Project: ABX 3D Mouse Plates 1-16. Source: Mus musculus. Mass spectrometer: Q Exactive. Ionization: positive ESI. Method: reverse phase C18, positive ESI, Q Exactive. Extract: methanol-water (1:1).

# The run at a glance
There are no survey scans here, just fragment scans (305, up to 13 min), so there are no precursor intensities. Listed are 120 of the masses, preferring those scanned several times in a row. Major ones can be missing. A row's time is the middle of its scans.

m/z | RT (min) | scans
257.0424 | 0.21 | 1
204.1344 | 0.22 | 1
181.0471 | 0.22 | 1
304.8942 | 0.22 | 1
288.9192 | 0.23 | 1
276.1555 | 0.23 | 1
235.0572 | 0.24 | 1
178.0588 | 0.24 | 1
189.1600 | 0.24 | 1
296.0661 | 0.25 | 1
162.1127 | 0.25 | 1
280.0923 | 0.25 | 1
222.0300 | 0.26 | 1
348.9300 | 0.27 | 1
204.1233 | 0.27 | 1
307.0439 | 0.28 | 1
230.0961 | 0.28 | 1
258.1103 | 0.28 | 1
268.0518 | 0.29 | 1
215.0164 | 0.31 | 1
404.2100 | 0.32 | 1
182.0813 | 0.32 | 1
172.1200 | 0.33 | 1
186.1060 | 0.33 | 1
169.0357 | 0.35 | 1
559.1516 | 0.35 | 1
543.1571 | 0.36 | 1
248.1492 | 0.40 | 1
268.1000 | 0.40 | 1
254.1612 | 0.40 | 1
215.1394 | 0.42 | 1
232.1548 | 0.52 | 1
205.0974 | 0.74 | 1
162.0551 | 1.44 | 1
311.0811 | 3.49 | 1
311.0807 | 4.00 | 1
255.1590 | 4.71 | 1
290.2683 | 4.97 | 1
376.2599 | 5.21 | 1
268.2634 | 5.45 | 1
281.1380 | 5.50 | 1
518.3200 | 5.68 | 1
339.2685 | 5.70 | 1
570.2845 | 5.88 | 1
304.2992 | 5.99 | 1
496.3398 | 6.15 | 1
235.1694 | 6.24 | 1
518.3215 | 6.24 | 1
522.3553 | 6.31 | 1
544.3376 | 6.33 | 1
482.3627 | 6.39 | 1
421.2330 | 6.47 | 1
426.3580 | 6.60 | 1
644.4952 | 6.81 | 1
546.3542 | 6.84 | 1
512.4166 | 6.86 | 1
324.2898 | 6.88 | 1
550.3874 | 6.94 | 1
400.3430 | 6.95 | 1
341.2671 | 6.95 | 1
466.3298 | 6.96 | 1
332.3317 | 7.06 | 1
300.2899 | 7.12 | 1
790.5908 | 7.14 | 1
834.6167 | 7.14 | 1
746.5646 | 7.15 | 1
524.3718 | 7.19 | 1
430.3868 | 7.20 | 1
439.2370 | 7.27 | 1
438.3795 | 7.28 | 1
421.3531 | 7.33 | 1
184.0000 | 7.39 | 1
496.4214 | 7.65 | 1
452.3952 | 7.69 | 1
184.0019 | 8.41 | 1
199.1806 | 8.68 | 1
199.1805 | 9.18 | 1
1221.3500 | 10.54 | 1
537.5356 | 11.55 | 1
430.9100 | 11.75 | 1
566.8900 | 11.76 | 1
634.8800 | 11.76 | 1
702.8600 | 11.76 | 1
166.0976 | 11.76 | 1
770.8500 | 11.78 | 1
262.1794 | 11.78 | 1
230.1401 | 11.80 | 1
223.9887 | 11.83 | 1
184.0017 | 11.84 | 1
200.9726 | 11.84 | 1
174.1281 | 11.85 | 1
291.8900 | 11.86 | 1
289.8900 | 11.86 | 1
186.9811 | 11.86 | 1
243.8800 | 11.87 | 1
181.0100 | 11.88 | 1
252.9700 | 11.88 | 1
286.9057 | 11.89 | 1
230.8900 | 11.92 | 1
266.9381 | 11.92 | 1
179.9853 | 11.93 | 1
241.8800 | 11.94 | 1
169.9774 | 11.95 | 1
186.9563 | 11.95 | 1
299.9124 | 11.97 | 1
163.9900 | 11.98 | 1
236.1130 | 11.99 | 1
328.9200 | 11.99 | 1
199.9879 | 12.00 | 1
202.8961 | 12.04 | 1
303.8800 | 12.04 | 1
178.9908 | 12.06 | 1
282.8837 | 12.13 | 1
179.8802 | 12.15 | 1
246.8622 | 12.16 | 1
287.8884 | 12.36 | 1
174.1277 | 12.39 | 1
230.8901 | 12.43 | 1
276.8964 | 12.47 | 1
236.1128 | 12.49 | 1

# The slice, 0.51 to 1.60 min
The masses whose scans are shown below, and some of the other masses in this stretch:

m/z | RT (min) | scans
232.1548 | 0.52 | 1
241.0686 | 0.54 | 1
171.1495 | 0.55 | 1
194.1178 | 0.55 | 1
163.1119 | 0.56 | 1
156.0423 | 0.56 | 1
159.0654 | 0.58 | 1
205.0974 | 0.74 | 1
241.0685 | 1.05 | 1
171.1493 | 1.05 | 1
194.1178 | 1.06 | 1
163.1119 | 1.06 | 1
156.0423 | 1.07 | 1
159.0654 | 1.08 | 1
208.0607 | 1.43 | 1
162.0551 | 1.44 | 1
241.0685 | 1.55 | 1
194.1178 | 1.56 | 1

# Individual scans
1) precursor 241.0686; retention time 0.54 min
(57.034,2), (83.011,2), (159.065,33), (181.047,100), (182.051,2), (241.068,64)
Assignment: Tentatively triacetin, CC(=O)OCC(COC(C)=O)OC(C)=O (C9H14O6, [M+Na]+). Class: Glycerolipids.
Peak assignments:
241.068: precursor
181.047: C7H10NaO4+
159.065: C7H11O4+
Chance of each structure for C9H14O6 [M+Na]+:
triacetin, CC(=O)OCC(COC(C)=O)OC(C)=O 0.69
other 0.31

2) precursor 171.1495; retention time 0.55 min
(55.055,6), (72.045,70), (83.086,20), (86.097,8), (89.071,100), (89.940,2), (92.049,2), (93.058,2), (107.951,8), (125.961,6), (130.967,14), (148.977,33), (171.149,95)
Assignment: Tentatively 3-Cyclohexyl-1,1-dimethylurea, CN(C)C(=O)NC1CCCCC1 (C9H18N2O, [M+H]+).
Peak assignments:
171.149: precursor
89.071: C3H9N2O+
86.097: C5H12N+
83.086: C6H11+
72.045: C3H6NO+
55.055: C4H7+
Chance of each structure for C9H18N2O [M+H]+:
3-Cyclohexyl-1,1-dimethylurea, CN(C)C(=O)NC1CCCCC1 0.57
other 0.43

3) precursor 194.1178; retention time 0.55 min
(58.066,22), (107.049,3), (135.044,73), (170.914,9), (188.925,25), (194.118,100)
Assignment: [M]+ of C11H16NO2; a weak lead is (4-carboxyphenyl)methyl-trimethylazanium, C[N+](C)(C)Cc1ccc(C(=O)O)cc1 or something close to it. Class: Benzene and substituted derivatives.
Peak assignments:
194.118: precursor
135.044: C8H7O2+
107.049: C7H7O+
58.066: C3H8N+
Chance of each structure for C11H16NO2 [M]+:
(4-carboxyphenyl)methyl-trimethylazanium, C[N+](C)(C)Cc1ccc(C(=O)O)cc1 0.43
(3-carboxyphenyl)methyl-trimethylazanium, C[N+](C)(C)Cc1cccc(C(=O)O)c1 0.03
other 0.54

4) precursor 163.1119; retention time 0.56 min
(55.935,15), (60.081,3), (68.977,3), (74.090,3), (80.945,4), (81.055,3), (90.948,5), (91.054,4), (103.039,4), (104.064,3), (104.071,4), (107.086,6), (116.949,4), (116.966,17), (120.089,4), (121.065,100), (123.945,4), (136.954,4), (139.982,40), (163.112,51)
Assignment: Likely formula C11H14O ([M+H]+, ion C11H15O+).
Peak assignments:
163.112: precursor
121.065: C8H9O+
107.086: C8H11+
Chance of each structure for C11H14O [M+H]+:
4'-Isopropylacetophenone, CC(=O)c1ccc(C(C)C)cc1 0.44
other 0.56

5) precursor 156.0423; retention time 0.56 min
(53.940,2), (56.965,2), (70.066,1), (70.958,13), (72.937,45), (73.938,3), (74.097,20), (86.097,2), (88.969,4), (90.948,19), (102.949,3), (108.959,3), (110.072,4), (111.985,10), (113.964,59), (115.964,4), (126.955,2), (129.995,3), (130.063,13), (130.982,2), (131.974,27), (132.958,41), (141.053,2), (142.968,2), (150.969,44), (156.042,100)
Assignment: Likely inorganic or metal-containing ion. A better scan would help confirm this.

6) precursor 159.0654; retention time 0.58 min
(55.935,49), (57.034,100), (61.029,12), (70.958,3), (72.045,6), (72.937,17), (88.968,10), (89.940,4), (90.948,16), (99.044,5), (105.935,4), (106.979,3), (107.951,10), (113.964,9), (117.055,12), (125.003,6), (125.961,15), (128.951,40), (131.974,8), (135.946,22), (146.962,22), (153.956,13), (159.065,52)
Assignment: Best ion formula, uncertain: C7H11O4+. Possibly formed in the source.

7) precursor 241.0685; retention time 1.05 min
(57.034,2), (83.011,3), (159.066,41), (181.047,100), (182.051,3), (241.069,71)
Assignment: Tentatively triacetin, CC(=O)OCC(COC(C)=O)OC(C)=O (C9H14O6, [M+Na]+). Class: Glycerolipids.
Peak assignments:
241.069: precursor
181.047: C7H10NaO4+
159.066: C7H11O4+
Chance of each structure for C9H14O6 [M+Na]+:
triacetin, CC(=O)OCC(COC(C)=O)OC(C)=O 0.69
other 0.31

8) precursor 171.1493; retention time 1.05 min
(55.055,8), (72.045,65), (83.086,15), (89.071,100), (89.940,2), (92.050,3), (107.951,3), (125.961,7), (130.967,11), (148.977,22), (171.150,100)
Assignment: Likely formula C9H18N2O ([M+H]+, ion C9H19N2O+).
Peak assignments:
171.150: precursor
89.071: C3H9N2O+
83.086: C6H11+
72.045: C3H6NO+
55.055: C4H7+
Chance of each structure for C9H18N2O [M+H]+:
3-Cyclohexyl-1,1-dimethylurea, CN(C)C(=O)NC1CCCCC1 0.28
other 0.72

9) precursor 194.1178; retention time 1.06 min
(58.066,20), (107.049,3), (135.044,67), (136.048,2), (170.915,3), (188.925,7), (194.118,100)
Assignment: Tentatively (4-carboxyphenyl)methyl-trimethylazanium, C[N+](C)(C)Cc1ccc(C(=O)O)cc1 (C11H16NO2, [M]+).
Peak assignments:
194.118: precursor
135.044: C8H7O2+
58.066: C3H8N+
Chance of each structure for C11H16NO2 [M]+:
(4-carboxyphenyl)methyl-trimethylazanium, C[N+](C)(C)Cc1ccc(C(=O)O)cc1 0.57
(3-carboxyphenyl)methyl-trimethylazanium, C[N+](C)(C)Cc1cccc(C(=O)O)c1 0.06
other 0.37

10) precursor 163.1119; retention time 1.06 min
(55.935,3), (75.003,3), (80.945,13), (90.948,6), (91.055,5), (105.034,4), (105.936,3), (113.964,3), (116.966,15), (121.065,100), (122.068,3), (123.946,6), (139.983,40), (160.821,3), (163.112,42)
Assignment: Likely formula C11H14O ([M+H]+, ion C11H15O+).
Peak assignments:
163.112: precursor
121.065: C8H9O+
91.055: C7H7+
Chance of each structure for C11H14O [M+H]+:
4'-Isopropylacetophenone, CC(=O)c1ccc(C(C)C)cc1 0.44
other 0.56

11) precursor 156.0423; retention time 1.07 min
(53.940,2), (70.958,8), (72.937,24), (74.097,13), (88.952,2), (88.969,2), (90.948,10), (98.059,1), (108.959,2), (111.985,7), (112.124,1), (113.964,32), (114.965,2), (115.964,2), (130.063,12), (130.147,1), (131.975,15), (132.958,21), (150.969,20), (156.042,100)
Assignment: Likely inorganic or metal-containing ion. A better scan would help confirm this.

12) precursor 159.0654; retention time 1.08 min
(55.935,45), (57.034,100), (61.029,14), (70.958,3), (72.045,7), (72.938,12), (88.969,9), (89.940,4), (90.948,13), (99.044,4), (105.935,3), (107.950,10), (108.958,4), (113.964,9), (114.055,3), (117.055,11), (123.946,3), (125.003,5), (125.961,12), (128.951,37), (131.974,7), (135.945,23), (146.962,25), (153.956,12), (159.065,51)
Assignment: Best ion formula, uncertain: C7H11O4+. Possibly formed in the source.

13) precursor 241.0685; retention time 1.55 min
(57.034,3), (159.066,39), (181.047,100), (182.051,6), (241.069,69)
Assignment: Tentatively triacetin, CC(=O)OCC(COC(C)=O)OC(C)=O (C9H14O6, [M+Na]+). Class: Glycerolipids.
Peak assignments:
241.069: precursor
181.047: C7H10NaO4+
159.066: C7H11O4+
Chance of each structure for C9H14O6 [M+Na]+:
triacetin, CC(=O)OCC(COC(C)=O)OC(C)=O 0.69
other 0.31

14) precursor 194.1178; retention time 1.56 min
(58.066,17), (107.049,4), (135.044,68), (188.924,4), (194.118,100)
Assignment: Tentatively (4-carboxyphenyl)methyl-trimethylazanium, C[N+](C)(C)Cc1ccc(C(=O)O)cc1 (C11H16NO2, [M]+).
Peak assignments:
194.118: precursor
135.044: C8H7O2+
107.049: C7H7O+
58.066: C3H8N+
Chance of each structure for C11H16NO2 [M]+:
(4-carboxyphenyl)methyl-trimethylazanium, C[N+](C)(C)Cc1ccc(C(=O)O)cc1 0.58
(3-carboxyphenyl)methyl-trimethylazanium, C[N+](C)(C)Cc1cccc(C(=O)O)c1 0.06
other 0.36

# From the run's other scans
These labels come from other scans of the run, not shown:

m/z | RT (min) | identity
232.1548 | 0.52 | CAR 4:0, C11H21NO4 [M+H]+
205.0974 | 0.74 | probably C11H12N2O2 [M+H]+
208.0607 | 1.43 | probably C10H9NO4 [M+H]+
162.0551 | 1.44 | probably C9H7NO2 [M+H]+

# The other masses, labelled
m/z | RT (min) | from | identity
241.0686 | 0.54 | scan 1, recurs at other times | tentatively triacetin, C9H14O6 [M+Na]+ (perhaps background, or a peak's tail)
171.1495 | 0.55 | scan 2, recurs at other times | tentatively 3-Cyclohexyl-1,1-dimethylurea, C9H18N2O [M+H]+ (perhaps background, or a peak's tail)
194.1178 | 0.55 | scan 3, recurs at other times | tentatively (4-carboxyphenyl)methyl-trimethylazanium or an isomer, C11H16NO2 [M]+, usually a lab contaminant (perhaps background, or a peak's tail)
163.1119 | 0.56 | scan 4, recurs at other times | probably C11H14O [M+H]+ (perhaps background, or a peak's tail)
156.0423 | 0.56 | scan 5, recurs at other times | probably an inorganic or metal-containing ion (perhaps background, or a peak's tail)
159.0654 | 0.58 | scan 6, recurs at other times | tentatively C7H11O4+ (perhaps background, or a peak's tail)
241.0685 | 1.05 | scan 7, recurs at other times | tentatively triacetin, C9H14O6 [M+Na]+ (perhaps background, or a peak's tail)
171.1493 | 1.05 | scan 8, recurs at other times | probably C9H18N2O [M+H]+ (perhaps background, or a peak's tail)
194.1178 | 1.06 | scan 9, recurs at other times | tentatively (4-carboxyphenyl)methyl-trimethylazanium, C11H16NO2 [M]+, usually a lab contaminant (perhaps background, or a peak's tail)
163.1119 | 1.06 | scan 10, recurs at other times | probably C11H14O [M+H]+ (perhaps background, or a peak's tail)
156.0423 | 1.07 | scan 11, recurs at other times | probably an inorganic or metal-containing ion (perhaps background, or a peak's tail)
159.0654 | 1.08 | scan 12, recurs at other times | tentatively C7H11O4+ (perhaps background, or a peak's tail)
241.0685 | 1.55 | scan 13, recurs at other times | tentatively triacetin, C9H14O6 [M+Na]+ (perhaps background, or a peak's tail)
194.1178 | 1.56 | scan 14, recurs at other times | tentatively (4-carboxyphenyl)methyl-trimethylazanium, C11H16NO2 [M]+, usually a lab contaminant (perhaps background, or a peak's tail)